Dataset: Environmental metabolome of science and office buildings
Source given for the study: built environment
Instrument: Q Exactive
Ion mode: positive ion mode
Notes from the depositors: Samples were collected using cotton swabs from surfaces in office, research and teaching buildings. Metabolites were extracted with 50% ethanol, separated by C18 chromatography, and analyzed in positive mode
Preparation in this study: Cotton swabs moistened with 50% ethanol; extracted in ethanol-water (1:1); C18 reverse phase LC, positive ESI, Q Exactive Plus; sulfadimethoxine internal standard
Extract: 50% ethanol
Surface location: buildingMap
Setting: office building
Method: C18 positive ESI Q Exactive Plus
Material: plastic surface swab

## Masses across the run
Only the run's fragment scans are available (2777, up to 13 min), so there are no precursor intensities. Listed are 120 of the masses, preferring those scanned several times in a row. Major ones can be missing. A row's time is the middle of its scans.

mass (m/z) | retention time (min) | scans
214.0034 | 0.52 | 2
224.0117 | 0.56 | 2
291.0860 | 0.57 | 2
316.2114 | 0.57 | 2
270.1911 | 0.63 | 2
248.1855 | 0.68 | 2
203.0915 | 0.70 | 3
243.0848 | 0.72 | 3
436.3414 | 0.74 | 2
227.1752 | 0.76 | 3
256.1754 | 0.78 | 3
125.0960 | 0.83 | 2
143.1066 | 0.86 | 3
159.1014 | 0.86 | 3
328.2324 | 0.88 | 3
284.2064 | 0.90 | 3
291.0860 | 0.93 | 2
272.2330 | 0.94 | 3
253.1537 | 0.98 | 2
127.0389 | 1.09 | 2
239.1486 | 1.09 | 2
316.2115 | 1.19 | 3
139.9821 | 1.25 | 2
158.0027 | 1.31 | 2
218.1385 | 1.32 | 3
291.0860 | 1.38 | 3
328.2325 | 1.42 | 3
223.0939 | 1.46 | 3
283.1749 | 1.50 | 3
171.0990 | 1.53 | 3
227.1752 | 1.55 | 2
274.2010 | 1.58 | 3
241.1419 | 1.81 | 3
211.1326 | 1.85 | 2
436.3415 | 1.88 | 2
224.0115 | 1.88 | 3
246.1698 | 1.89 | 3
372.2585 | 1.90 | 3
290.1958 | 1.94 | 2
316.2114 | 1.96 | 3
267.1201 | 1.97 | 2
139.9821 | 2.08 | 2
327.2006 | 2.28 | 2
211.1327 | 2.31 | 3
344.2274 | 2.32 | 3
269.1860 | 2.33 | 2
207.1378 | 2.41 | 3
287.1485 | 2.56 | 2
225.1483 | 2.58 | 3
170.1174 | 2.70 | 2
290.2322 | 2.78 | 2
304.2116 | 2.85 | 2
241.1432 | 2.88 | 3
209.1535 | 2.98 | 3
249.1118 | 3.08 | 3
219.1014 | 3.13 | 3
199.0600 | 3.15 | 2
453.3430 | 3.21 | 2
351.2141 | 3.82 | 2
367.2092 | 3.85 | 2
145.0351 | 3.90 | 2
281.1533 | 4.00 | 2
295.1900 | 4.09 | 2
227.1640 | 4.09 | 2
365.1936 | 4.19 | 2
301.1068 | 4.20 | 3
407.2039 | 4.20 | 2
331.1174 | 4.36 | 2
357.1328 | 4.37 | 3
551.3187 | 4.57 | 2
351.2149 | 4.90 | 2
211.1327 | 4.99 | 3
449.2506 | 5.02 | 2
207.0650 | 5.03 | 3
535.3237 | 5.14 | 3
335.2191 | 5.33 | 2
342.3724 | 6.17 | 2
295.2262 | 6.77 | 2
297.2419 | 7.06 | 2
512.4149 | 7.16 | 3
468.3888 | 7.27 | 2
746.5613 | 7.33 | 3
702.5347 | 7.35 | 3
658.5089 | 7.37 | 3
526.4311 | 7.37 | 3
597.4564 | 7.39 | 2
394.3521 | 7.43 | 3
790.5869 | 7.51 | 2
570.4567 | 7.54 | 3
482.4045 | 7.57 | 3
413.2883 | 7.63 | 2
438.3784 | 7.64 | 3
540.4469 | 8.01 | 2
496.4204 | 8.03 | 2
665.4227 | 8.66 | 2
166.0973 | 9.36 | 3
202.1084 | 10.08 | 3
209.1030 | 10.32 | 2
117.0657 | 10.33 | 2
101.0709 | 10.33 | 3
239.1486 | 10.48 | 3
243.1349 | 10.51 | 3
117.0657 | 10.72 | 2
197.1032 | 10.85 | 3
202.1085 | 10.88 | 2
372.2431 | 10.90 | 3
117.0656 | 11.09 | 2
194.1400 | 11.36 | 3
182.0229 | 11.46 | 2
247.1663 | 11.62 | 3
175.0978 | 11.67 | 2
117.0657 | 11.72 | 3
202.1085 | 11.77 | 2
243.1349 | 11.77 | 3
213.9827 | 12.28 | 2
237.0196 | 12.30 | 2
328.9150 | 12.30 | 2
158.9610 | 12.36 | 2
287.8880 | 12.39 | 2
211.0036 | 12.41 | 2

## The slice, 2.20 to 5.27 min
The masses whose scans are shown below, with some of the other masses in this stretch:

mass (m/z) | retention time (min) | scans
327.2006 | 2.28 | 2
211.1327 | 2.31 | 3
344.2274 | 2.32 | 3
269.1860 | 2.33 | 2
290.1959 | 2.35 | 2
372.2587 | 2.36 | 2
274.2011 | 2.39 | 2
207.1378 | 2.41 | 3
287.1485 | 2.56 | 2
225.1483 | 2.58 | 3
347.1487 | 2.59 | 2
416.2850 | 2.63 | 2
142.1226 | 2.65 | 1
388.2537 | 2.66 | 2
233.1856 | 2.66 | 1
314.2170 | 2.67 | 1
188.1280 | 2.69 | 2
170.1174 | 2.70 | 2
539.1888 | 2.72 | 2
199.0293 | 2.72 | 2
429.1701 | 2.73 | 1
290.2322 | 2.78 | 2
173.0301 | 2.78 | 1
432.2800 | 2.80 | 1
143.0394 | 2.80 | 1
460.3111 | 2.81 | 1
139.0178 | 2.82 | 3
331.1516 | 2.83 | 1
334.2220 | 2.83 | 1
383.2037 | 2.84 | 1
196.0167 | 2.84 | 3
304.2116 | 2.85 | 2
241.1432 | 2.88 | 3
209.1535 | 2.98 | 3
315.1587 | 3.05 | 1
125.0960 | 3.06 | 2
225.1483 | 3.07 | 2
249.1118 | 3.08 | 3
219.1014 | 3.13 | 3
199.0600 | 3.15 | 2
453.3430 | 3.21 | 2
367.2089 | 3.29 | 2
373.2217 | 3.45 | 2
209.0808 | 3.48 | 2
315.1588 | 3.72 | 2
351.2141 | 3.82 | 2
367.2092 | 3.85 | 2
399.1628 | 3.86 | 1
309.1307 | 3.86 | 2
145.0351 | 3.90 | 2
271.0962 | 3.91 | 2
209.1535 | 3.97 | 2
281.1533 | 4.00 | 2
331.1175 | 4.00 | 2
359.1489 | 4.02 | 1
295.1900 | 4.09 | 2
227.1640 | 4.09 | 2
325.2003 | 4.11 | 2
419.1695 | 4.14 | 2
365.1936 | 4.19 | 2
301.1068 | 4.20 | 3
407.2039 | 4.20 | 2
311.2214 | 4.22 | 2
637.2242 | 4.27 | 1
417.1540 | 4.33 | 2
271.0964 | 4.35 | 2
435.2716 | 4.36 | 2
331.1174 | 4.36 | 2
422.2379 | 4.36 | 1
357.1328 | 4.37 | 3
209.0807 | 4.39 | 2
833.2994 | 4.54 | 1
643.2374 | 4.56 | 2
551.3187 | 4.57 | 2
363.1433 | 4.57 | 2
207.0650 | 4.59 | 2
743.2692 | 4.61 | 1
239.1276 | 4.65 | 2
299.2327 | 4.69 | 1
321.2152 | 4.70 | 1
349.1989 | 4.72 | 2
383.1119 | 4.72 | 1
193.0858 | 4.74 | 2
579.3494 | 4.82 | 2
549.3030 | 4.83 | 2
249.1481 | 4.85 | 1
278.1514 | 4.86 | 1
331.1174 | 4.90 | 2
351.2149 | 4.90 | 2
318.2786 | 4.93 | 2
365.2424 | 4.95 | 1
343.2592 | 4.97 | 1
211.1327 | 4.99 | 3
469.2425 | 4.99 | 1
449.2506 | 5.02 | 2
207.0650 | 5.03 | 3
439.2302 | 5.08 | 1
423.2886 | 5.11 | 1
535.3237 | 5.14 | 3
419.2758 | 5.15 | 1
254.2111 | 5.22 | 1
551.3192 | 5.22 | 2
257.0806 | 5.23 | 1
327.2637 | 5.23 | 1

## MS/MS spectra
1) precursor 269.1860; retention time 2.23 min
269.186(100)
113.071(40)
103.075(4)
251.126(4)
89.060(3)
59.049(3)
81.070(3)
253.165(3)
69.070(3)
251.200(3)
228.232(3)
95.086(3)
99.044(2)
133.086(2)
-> Ion formula probably C14H25N2O3+. This spectrum alone may not be enough to confirm it.
Fragment ions:
59.049 C3H7O+
69.070 C5H9+
81.070 C6H9+
95.086 C7H11+
99.044 C5H7O2+
103.075 C5H11O2+
113.071 C5H9N2O+
269.186 C14H25N2O3+ precursor

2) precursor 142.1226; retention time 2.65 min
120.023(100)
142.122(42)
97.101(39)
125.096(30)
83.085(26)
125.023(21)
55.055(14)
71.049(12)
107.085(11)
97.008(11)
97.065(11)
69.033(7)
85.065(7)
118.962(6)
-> The ion is C8H16NO+. Possibly formed in the source.
Fragment ions:
55.055 C4H7+ (loss of C4H9NO)
69.033 C4H5O+ (loss of C4H11N)
71.049 C4H7O+ (loss of C4H9N)
83.085 C6H11+ (loss of C2H5NO)
85.065 C5H9O+ (loss of C3H7N)
97.065 C6H9O+ (loss of C2H7N)
97.101 C7H13+ (loss of CH3NO)
107.085 C8H11+ (loss of H2O + NH3)
125.096 C8H13O+ (loss of NH3)
142.122 C8H16NO+ precursor

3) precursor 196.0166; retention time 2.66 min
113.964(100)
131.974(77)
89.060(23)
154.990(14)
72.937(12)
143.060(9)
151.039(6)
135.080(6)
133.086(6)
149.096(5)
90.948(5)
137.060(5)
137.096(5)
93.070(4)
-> Probably not a sample metabolite as such: iron adduct ion, FeC6H10N3O+.

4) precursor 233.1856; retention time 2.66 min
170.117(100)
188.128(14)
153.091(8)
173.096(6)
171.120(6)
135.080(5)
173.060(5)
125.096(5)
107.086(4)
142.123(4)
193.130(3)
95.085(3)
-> Likely formula C11H21NO3 ([M+NH4]+, ion C11H25N2O3+).
Possible structures for C11H21NO3 [M+NH4]+ (probability):
ethyl 9-amino-9-oxononanoate, CCOC(=O)CCCCCCCC(N)=O (0.11)
something else (0.89)
Fragment ions:
107.086 C8H11+
125.096 C8H13O+
142.123 C8H16NO+ (loss of C3H9NO2)
170.117 C9H16NO2+
188.128 C9H18NO3+ (loss of C2H7N)

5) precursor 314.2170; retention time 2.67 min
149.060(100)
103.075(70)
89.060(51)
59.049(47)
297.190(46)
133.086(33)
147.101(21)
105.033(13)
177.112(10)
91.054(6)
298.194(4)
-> [M+NH4]+ of C13H28O7, probably hexaethylene glycol monomethyl ether, COCCOCCOCCOCCOCCOCCO. Class: Organooxygen compounds.
Possible structures for C13H28O7 [M+NH4]+ (probability):
hexaethylene glycol monomethyl ether, COCCOCCOCCOCCOCCOCCO (0.73)
something else (0.27)
Fragment ions:
59.049 C3H7O+
89.060 C4H9O2+
91.054 C7H7+
103.075 C5H11O2+ (*CCOCCOC)
105.033 C7H5O+
133.086 C6H13O3+
147.101 C7H15O3+ (*CCOCCOCCOC)
149.060 C9H9O2+
297.190 C13H29O7+ (loss of NH3)

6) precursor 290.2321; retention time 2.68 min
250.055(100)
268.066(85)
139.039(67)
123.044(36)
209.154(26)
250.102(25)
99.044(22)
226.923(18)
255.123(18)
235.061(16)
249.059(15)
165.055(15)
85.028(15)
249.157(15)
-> Ion formula probably C15H32NO4+.

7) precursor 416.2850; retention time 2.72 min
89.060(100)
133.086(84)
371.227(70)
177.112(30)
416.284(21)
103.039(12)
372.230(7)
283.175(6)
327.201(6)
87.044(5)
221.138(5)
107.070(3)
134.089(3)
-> Likely formula C18H38O9 ([M+NH4]+, ion C18H42NO9+). Class: Organooxygen compounds.
Possible structures for C18H38O9 [M+NH4]+ (probability):
3,6,9,12,15,18,21,24-octaoxahexacosan-1-ol, CCOCCOCCOCCOCCOCCOCCOCCOCCO (0.41)
something else (0.59)
Fragment ions:
87.044 C4H7O2+
89.060 C4H9O2+
103.039 C4H7O3+
133.086 C6H13O3+
177.112 C8H17O4+
221.138 C10H21O5+
283.175 C12H27O7+
327.201 C14H31O8+ (loss of C4H11NO)
371.227 C16H35O9+ (loss of C2H7N)
416.284 C18H42NO9+ precursor

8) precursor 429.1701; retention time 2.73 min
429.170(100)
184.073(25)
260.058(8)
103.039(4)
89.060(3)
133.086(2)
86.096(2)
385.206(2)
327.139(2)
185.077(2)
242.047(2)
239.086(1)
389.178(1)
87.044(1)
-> Fragments with one fitting formula: 133.086 C6H13O3+, 103.039 C4H7O3+, 89.060 C4H9O2+, 87.044 C4H7O2+, 86.096 C5H12N+.

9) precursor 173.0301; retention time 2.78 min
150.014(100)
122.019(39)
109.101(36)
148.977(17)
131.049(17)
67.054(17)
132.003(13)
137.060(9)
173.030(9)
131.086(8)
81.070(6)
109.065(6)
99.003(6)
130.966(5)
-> No confident match or formula.

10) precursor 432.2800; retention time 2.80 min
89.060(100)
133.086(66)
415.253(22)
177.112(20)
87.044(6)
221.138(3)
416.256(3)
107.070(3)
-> [M+NH4]+ of C18H38O10, probably Nonaethylene glycol, OCCOCCOCCOCCOCCOCCOCCOCCOCCO.
Possible structures for C18H38O10 [M+NH4]+ (probability):
Nonaethylene glycol, OCCOCCOCCOCCOCCOCCOCCOCCOCCO (0.88)
something else (0.12)
Fragment ions:
87.044 C4H7O2+
89.060 C4H9O2+ (*CCOCCO)
133.086 C6H13O3+ (*CCOCCOCCO)
177.112 C8H17O4+ (*CCOCCOCCOCCO)
415.253 C18H39O10+ (loss of NH3)

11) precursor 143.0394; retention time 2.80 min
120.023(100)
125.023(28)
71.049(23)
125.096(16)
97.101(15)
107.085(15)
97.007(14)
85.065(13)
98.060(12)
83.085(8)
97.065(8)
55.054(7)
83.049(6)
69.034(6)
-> Fragments with one fitting formula: 98.060 C5H8NO+, 97.065 C6H9O+, 83.049 C5H7O+, 71.049 C4H7O+, 69.034 C4H5O+.

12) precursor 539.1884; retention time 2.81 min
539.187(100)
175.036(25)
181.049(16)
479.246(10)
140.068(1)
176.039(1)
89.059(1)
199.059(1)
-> Likely formula C27H32O10 ([M+Na]+, ion C27H32NaO10+).
Possible structures for C27H32O10 [M+Na]+ (probability):
COc1cc(C(O)C(CO)Oc2ccc(C(O)C(CO)c3ccc(O)c(OC)c3)cc2OC)ccc1O (0.24)
something else (0.76)
Fragment ions:
89.059 C4H9O2+
175.036 C8H8NaO3+
181.049 C9H9O4+
539.187 C27H32NaO10+ precursor

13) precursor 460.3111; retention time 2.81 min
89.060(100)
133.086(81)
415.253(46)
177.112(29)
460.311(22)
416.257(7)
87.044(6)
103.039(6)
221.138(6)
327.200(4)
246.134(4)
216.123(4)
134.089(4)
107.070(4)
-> [M+NH4]+ of C20H42O10; best candidate, uncertain: PEG-10EO, CCOCCOCCOCCOCCOCCOCCOCCOCCOCCO.
Possible structures for C20H42O10 [M+NH4]+ (probability):
PEG-10EO, CCOCCOCCOCCOCCOCCOCCOCCOCCOCCO (0.55)
something else (0.45)
Fragment ions:
87.044 C4H7O2+
89.060 C4H9O2+
103.039 C4H7O3+
133.086 C6H13O3+
177.112 C8H17O4+
221.138 C10H21O5+
327.200 C14H31O8+
415.253 C18H39O10+ (loss of C2H7N)
460.311 C20H46NO10+ precursor

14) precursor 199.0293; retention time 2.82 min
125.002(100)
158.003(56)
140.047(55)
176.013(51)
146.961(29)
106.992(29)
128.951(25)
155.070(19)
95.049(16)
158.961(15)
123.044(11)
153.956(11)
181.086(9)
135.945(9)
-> Fragments with one fitting formula: 123.044 C7H7O2+.

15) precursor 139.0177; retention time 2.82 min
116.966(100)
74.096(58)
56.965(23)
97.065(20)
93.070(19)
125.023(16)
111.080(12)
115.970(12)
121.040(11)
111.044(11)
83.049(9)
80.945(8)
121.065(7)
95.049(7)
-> Unknown.

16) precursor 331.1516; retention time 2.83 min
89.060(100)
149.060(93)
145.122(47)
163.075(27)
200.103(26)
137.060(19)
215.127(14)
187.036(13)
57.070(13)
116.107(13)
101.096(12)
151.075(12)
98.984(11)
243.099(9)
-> Likely formula C12H27O8P ([M+H]+, ion C12H28O8P+).
Possible structures for C12H27O8P [M+H]+ (probability):
CCCCOCCOCCOP(=O)(O)OCCOCCO (in silico) (0.21)
something else (0.79)
Fragment ions:
57.070 C4H9+
89.060 C4H9O2+
98.984 H4O4P+
101.096 C6H13O+
137.060 C8H9O2+
145.122 C8H17O2+
149.060 C9H9O2+
151.075 C9H11O2+
163.075 C10H11O2+
187.036 C4H12O6P+
215.127 C11H19O4+
243.099 C8H20O6P+ (loss of C4H8O2)

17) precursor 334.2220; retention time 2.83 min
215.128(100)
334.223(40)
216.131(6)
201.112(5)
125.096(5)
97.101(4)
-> Likely formula C16H28O6 ([M+NH4]+, ion C16H32NO6+). This ion alone may not settle the call.
Fragment ions:
125.096 C8H13O+
201.112 C10H17O4+
215.128 C11H19O4+
334.223 C16H32NO6+ precursor

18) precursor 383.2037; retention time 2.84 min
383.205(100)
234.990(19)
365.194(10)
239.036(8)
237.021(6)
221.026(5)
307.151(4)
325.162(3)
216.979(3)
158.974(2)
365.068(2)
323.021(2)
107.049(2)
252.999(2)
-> Likely formula C18H32O7 ([M+Na]+, ion C18H32NaO7+).

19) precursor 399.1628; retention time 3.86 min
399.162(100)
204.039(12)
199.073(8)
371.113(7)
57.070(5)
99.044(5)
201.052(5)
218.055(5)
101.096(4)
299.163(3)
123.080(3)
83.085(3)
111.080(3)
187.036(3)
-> Likely formula C17H28O9 ([M+Na]+, ion C17H28NaO9+). A better scan would help confirm this.
Fragment ions:
57.070 C4H9+
83.085 C6H11+
99.044 C5H7O2+
101.096 C6H13O+
111.080 C7H11O+
123.080 C8H11O+
399.162 C17H28NaO9+ precursor

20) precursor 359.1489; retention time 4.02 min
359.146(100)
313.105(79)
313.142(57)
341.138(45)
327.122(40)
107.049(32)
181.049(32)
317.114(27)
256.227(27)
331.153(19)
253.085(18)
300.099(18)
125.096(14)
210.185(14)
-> The ion is C20H23O6+.
Fragment ions:
107.049 C7H7O+
125.096 C8H13O+
181.049 C9H9O4+
253.085 C16H13O3+
300.099 C17H16O5+•
313.142 C19H21O4+ (loss of CH2O2)
327.122 C19H19O5+ (loss of CH4O)
331.153 C19H23O5+ (loss of CO)
341.138 C20H21O5+ (loss of H2O)
359.146 C20H23O6+ precursor

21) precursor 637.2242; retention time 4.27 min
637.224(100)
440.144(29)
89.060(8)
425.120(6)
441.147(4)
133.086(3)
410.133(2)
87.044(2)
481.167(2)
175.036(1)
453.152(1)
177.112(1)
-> Tentatively COc1ccc(C(O)C(CO)Oc2c(OC)cc(C3OCC4C(c5cc(OC)c(O)c(OC)c5)OCC34)cc2OC)cc1O or a related isomer (C32H38O12, [M+Na]+).
Fragment ions:
87.044 C4H7O2+
89.060 C4H9O2+
133.086 C6H13O3+
425.120 C21H22NaO8+
440.144 C22H25NaO8+•
481.167 C21H30NaO11+
637.224 C32H38NaO12+ precursor

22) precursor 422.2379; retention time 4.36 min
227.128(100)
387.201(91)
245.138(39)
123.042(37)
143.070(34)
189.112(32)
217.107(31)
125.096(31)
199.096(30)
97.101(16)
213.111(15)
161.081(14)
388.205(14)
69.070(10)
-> Ion formula probably C19H36NO9+.
Fragment ions:
69.070 C5H9+
97.101 C7H13+
125.096 C8H13O+
143.070 C7H11O3+
161.081 C7H13O4+
189.112 C9H17O4+
199.096 C10H15O4+
213.111 C11H17O4+
217.107 C10H17O5+
227.128 C12H19O4+
245.138 C12H21O5+
387.201 C19H31O8+ (loss of H2O + NH3)

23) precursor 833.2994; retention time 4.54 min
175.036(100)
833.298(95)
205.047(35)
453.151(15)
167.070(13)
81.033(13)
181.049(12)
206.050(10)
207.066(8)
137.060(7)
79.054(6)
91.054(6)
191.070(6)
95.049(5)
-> Likely formula C42H50O16 ([M+Na]+, ion C42H50NaO16+). A better scan would help confirm this.
Possible structures for C42H50O16 [M+Na]+ (probability):
COc1cc(C(O)C(CO)Oc2c(OC)cc(C3OCC4C(c5cc(OC)c(OC(CO)C(O)c6ccc(O)c(OC)c6)c(OC)c5)OCC34)cc2OC)ccc1O (0.16)
COc1cc(C(O)C(CO)Oc2ccc(C(O)C(CO)Oc3c(OC)cc(C4OCC5C(c6cc(OC)c(O)c(OC)c6)OCC45)cc3OC)cc2OC)ccc1O (0.04)
COc1cc(C(O)C(CO)Oc2c(OC)cc(C(O)C(CO)Oc3c(OC)cc(C4Oc5c(OC)cc(C=CCO)cc5C4CO)cc3OC)cc2OC)ccc1O (0.03)
COc1cc(C(O)C(CO)Oc2c(OC)cc(C3OCC4C(c5cc(OC)c(OC(CO)C(O)c6cccc(O)c6OC)c(OC)c5)OCC34)cc2OC)ccc1O (0.03)
something else (0.74)
Fragment ions:
79.054 C6H7+
81.033 C5H5O+
91.054 C7H7+
95.049 C6H7O+
137.060 C8H9O2+
167.070 C9H11O3+
175.036 C8H8NaO3+
181.049 C9H9O4+
191.070 C11H11O3+
205.047 C9H10NaO4+
207.066 C11H11O4+
453.151 C23H26NaO8+
833.298 C42H50NaO16+ precursor

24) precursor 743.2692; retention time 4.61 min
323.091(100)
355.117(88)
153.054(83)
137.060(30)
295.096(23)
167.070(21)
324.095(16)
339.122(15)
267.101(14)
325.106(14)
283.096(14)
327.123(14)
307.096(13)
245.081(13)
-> Ion formula probably C41H43O13+. This ion alone may not settle the call.
Fragment ions:
137.060 C8H9O2+
153.054 C8H9O3+
167.070 C9H11O3+
245.081 C14H13O4+
267.101 C17H15O3+
283.096 C17H15O4+
295.096 C18H15O4+
307.096 C19H15O4+
323.091 C19H15O5+
325.106 C19H17O5+
327.123 C19H19O5+
339.122 C20H19O5+
355.117 C20H19O6+

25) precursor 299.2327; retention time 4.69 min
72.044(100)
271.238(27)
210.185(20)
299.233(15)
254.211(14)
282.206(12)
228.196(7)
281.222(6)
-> Ion formula probably C16H31N2O3+.
Fragment ions:
72.044 C3H6NO+
210.185 C13H24NO+ (loss of C3H7NO2)
228.196 C13H26NO2+ (loss of C3H5NO)
254.211 C15H28NO2+ (loss of CH3NO)
271.238 C15H31N2O2+ (loss of CO)
281.222 C16H29N2O2+ (loss of H2O)
282.206 C16H28NO3+ (loss of NH3)
299.233 C16H31N2O3+ precursor

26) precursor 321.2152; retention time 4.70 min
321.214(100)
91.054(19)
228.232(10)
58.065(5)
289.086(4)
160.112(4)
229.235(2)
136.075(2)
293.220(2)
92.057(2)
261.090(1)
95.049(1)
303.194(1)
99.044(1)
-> Ion formula probably C16H30N2NaO3+. This ion alone may not settle the call.
Fragment ions:
58.065 C3H8N+
91.054 C7H7+
95.049 C6H7O+
99.044 C5H7O2+
136.075 C8H10NO+
160.112 C11H14N+
228.232 C14H30NO+ (loss of C2NNaO2)
293.220 C15H30N2NaO2+ (loss of CO)
321.214 C16H30N2NaO3+ precursor

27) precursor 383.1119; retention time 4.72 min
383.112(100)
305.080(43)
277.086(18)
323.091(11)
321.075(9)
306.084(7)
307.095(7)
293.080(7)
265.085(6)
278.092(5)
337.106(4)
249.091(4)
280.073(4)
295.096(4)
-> The ion is C21H19O7+.
Fragment ions:
249.091 C17H13O2+
265.085 C17H13O3+
277.086 C18H13O3+
293.080 C18H13O4+ (loss of C3H6O3)
295.096 C18H15O4+ (loss of C3H4O3)
305.080 C19H13O4+ (loss of C2H6O3)
307.095 C19H15O4+ (loss of C2H4O3)
321.075 C19H13O5+ (loss of C2H6O2)
323.091 C19H15O5+ (loss of C2H4O2)
337.106 C20H17O5+ (loss of CH2O2)
383.112 C21H19O7+ precursor

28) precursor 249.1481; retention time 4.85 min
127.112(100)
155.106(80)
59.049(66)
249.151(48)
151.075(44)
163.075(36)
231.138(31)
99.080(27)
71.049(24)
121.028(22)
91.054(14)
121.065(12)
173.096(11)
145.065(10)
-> The ion is C15H21O3+.
Fragment ions:
59.049 C3H7O+
71.049 C4H7O+
91.054 C7H7+
99.080 C6H11O+
121.028 C7H5O2+
121.065 C8H9O+
127.112 C8H15O+
145.065 C10H9O+
151.075 C9H11O2+ (loss of C6H10O)
155.106 C9H15O2+ (loss of C6H6O)
163.075 C10H11O2+ (loss of C5H10O)
173.096 C12H13O+ (loss of C3H8O2)
231.138 C15H19O2+ (loss of H2O)
249.151 C15H21O3+ precursor

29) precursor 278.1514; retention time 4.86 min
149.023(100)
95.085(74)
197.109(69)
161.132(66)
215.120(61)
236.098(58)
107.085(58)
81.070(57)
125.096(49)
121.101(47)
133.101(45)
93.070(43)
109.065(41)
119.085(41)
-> Ion formula probably C14H25KNO2+. This ion alone may not settle the call.
Fragment ions:
81.070 C6H9+
93.070 C7H9+
95.085 C7H11+
107.085 C8H11+
109.065 C7H9O+
119.085 C9H11+
121.101 C9H13+
125.096 C8H13O+
133.101 C10H13+
161.132 C12H17+
215.120 C13H20K+ (loss of CH5NO2)

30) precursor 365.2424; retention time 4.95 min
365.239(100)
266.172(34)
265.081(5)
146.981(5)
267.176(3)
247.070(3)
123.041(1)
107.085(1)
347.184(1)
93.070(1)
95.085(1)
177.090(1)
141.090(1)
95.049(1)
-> Likely formula C18H34N2O4 ([M+Na]+, ion C18H34N2NaO4+). This ion alone may not settle the call.
Fragment ions:
123.041 C5H8NaO2+
266.172 C13H25NNaO3+ (loss of C5H9NO)
365.239 C18H34N2NaO4+ precursor

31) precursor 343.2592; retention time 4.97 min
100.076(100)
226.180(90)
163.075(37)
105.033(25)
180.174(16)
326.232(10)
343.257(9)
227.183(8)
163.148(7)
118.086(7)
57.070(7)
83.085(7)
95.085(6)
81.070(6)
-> Comes out with scan 30, and the two masses fit one molecule, C18H34N2O4, as [M+Na]+ there and [M+H]+ here. The ion is then C18H35N2O4+.
Fragment ions:
57.070 C4H9+
81.070 C6H9+
83.085 C6H11+
95.085 C7H11+
100.076 C5H10NO+
105.033 C7H5O+
118.086 C5H12NO2+
163.075 C10H11O2+
163.148 C12H19+
180.174 C12H22N+
226.180 C13H24NO2+
326.232 C18H32NO4+ (loss of NH3)
343.257 C18H35N2O4+ precursor

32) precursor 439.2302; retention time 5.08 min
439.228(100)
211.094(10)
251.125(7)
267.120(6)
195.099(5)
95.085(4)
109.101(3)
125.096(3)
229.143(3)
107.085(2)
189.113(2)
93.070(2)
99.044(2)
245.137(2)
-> Likely formula C21H36O8 ([M+Na]+, ion C21H36NaO8+).
Fragment ions:
93.070 C7H9+
95.085 C7H11+
99.044 C5H7O2+
107.085 C8H11+
109.101 C8H13+
125.096 C8H13O+
195.099 C9H16NaO3+
211.094 C9H16NaO4+
229.143 C12H21O4+
245.137 C12H21O5+
251.125 C12H20NaO4+
267.120 C12H20NaO5+
439.228 C21H36NaO8+ precursor

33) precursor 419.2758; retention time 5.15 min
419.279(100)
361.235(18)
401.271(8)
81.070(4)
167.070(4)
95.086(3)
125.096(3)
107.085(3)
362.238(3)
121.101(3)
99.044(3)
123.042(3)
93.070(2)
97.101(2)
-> Likely formula C23H40O5 ([M+Na]+, ion C23H40NaO5+).
Possible structures for C23H40O5 [M+Na]+ (probability):
CC1CCC2C3(C)COC(C)(C)OC3CCC2(C)C12CCC(CO)(CCO)O2 (0.10)
CCC1OC(=O)C(C)C2OC(C)(C)OC(C(C)CC(C)C(O)C=CC1C)C2C (0.08)
something else (0.82)
Fragment ions:
81.070 C6H9+
93.070 C7H9+
95.086 C7H11+
97.101 C7H13+
99.044 C5H7O2+
107.085 C8H11+
121.101 C9H13+
123.042 C5H8NaO2+
125.096 C8H13O+
167.070 C9H11O3+
361.235 C20H34NaO4+ (loss of C3H6O)
419.279 C23H40NaO5+ precursor

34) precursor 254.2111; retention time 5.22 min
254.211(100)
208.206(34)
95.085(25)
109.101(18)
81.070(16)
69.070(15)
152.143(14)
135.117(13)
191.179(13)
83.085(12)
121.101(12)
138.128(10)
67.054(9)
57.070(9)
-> The ion is C15H28NO2+.
Fragment ions:
57.070 C4H9+
67.054 C5H7+
69.070 C5H9+
81.070 C6H9+
83.085 C6H11+
95.085 C7H11+
109.101 C8H13+
121.101 C9H13+
135.117 C10H15+
138.128 C9H16N+
152.143 C10H18N+
191.179 C14H23+ (loss of CH5NO2)
208.206 C14H26N+ (loss of CH2O2)
254.211 C15H28NO2+ precursor

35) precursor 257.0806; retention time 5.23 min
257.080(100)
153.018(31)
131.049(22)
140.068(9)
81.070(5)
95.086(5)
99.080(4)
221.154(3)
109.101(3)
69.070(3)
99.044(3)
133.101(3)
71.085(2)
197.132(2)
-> [M+H]+ of C15H12O4, probably Pinocembrin, O=C1CC(c2ccccc2)Oc2cc(O)cc(O)c21.
Possible structures for C15H12O4 [M+H]+ (probability):
Pinocembrin, O=C1CC(c2ccccc2)Oc2cc(O)cc(O)c21 (0.70)
Pinocembrin chalcone, O=C(C=Cc1ccccc1)c1c(O)cc(O)cc1O (0.15)
something else (0.15)
Fragment ions:
99.044 C5H7O2+
131.049 C9H7O+
153.018 C7H5O4+
257.080 C15H13O4+ precursor

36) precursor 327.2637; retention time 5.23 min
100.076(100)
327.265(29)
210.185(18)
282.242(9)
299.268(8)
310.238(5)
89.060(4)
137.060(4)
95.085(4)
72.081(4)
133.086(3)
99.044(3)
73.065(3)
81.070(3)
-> The ion is C18H35N2O3+.
Fragment ions:
95.085 C7H11+
100.076 C5H10NO+
137.060 C8H9O2+
210.185 C13H24NO+
282.242 C17H32NO2+ (loss of CH3NO)
299.268 C17H35N2O2+ (loss of CO)
310.238 C18H32NO3+ (loss of NH3)
327.265 C18H35N2O3+ precursor

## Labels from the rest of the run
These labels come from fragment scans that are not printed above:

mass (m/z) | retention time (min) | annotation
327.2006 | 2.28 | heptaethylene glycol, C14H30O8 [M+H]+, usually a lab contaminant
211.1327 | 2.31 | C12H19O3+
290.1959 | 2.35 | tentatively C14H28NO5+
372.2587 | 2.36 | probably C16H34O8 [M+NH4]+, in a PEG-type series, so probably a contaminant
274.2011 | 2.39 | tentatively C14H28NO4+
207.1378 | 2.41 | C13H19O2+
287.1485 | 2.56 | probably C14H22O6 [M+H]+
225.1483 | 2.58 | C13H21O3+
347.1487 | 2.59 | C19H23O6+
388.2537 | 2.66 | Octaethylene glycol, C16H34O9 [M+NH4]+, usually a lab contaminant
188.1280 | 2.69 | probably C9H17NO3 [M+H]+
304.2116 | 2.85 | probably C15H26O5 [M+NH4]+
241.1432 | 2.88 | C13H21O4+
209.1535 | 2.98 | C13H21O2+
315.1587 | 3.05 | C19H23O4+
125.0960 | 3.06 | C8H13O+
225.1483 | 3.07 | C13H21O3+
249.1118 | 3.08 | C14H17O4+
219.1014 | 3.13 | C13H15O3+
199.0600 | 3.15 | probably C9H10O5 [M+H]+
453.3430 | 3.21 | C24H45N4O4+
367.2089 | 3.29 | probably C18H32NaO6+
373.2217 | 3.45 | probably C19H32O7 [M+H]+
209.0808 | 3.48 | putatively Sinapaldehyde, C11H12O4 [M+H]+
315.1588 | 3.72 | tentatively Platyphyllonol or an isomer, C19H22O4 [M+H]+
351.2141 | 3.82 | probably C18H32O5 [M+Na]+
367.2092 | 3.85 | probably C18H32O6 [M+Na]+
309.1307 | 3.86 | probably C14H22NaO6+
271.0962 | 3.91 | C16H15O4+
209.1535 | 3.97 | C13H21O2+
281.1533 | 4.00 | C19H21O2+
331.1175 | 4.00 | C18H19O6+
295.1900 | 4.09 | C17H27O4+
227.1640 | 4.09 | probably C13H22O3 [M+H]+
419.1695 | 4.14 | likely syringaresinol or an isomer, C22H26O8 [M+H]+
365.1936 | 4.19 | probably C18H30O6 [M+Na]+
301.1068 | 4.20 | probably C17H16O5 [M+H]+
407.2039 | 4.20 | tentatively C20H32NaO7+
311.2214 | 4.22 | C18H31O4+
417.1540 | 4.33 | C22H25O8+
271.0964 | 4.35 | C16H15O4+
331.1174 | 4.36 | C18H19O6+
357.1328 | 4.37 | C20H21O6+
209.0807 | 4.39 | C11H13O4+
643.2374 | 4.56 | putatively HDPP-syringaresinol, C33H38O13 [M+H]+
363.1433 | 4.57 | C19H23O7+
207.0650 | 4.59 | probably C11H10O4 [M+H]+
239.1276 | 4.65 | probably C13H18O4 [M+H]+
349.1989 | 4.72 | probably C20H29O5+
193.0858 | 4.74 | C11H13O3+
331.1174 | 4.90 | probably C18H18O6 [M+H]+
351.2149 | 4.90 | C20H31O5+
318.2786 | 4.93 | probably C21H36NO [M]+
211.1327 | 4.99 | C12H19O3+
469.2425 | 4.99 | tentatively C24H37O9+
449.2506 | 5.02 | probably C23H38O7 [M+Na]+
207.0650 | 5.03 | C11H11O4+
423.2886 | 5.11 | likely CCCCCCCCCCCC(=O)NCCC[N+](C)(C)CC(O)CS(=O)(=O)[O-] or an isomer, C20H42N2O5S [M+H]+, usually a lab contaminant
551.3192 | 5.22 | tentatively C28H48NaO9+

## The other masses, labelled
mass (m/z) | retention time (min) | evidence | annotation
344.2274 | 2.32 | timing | probably [M+NH4]+ of the molecule that gives 327.2006 (heptaethylene glycol), usually a lab contaminant
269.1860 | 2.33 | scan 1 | tentatively C14H25N2O3+
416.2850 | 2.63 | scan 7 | probably C18H38O9 [M+NH4]+, in a PEG-type series, so probably a contaminant
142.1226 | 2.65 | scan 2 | C8H16NO+
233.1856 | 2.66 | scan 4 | probably C11H21NO3 [M+NH4]+
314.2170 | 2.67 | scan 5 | likely hexaethylene glycol monomethyl ether, C13H28O7 [M+NH4]+, usually a lab contaminant
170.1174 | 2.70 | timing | probably [M+H-H2O]+ of the molecule that gives 188.1280 (C9H17NO3)
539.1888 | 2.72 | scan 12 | probably C27H32O10 [M+Na]+
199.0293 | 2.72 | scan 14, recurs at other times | no label (perhaps background, or a peak's tail)
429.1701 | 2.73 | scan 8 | no label
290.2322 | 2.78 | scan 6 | tentatively C15H32NO4+
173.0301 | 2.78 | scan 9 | no label
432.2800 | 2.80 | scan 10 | likely Nonaethylene glycol, C18H38O10 [M+NH4]+, usually a lab contaminant
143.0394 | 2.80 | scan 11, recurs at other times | no label (perhaps background, or a peak's tail)
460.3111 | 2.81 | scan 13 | tentatively PEG-10EO, C20H42O10 [M+NH4]+, usually a lab contaminant
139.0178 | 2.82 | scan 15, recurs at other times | no label (perhaps background, or a peak's tail)
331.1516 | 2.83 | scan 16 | probably C12H27O8P [M+H]+
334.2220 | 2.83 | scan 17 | probably C16H28O6 [M+NH4]+
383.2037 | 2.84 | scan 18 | probably C18H32O7 [M+Na]+
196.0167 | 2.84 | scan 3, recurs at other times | probably an iron adduct ion (perhaps background, or a peak's tail)
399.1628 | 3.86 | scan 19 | probably C17H28O9 [M+Na]+
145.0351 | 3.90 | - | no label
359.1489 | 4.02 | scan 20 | C20H23O6+
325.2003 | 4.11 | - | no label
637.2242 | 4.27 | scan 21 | tentatively COc1ccc(C(O)C(CO)Oc2c(OC)cc(C3OCC4C(c5cc(OC)c(O)c(OC)c5)OCC34)cc2OC)cc1O or an isomer, C32H38O12 [M+Na]+
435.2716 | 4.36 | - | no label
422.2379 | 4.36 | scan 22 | tentatively C19H36NO9+
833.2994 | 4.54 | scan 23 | probably C42H50O16 [M+Na]+
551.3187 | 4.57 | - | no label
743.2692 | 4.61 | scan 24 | tentatively C41H43O13+
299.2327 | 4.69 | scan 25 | tentatively C16H31N2O3+
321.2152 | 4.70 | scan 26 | tentatively C16H30N2NaO3+
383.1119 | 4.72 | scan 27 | C21H19O7+
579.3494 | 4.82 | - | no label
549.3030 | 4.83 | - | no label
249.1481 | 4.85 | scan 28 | C15H21O3+
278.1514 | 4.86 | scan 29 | tentatively C14H25KNO2+
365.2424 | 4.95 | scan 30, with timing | probably [M+Na]+ of the molecule that gives 343.2592 (C18H34N2O4)
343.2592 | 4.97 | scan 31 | probably C18H34N2O4 [M+H]+
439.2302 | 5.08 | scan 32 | probably C21H36O8 [M+Na]+
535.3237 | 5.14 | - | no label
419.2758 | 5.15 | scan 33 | probably C23H40O5 [M+Na]+
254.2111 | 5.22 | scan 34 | C15H28NO2+
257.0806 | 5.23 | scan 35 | likely Pinocembrin, C15H12O4 [M+H]+
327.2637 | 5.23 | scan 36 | C18H35N2O3+

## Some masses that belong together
- At 2.28 min, 2 masses probably come from one molecule, heptaethylene glycol (C14H30O8), usually a lab contaminant: 327.2006 [M+H]+ and 344.2274 [M+NH4]+.
- At 2.69 min, 2 masses probably come from one molecule, C9H17NO3: 188.1280 [M+H]+ and 170.1174 [M+H-H2O]+.
- At 4.97 min, 2 masses probably come from one molecule, C18H34N2O4: 343.2592 [M+H]+ and 365.2424 [M+Na]+.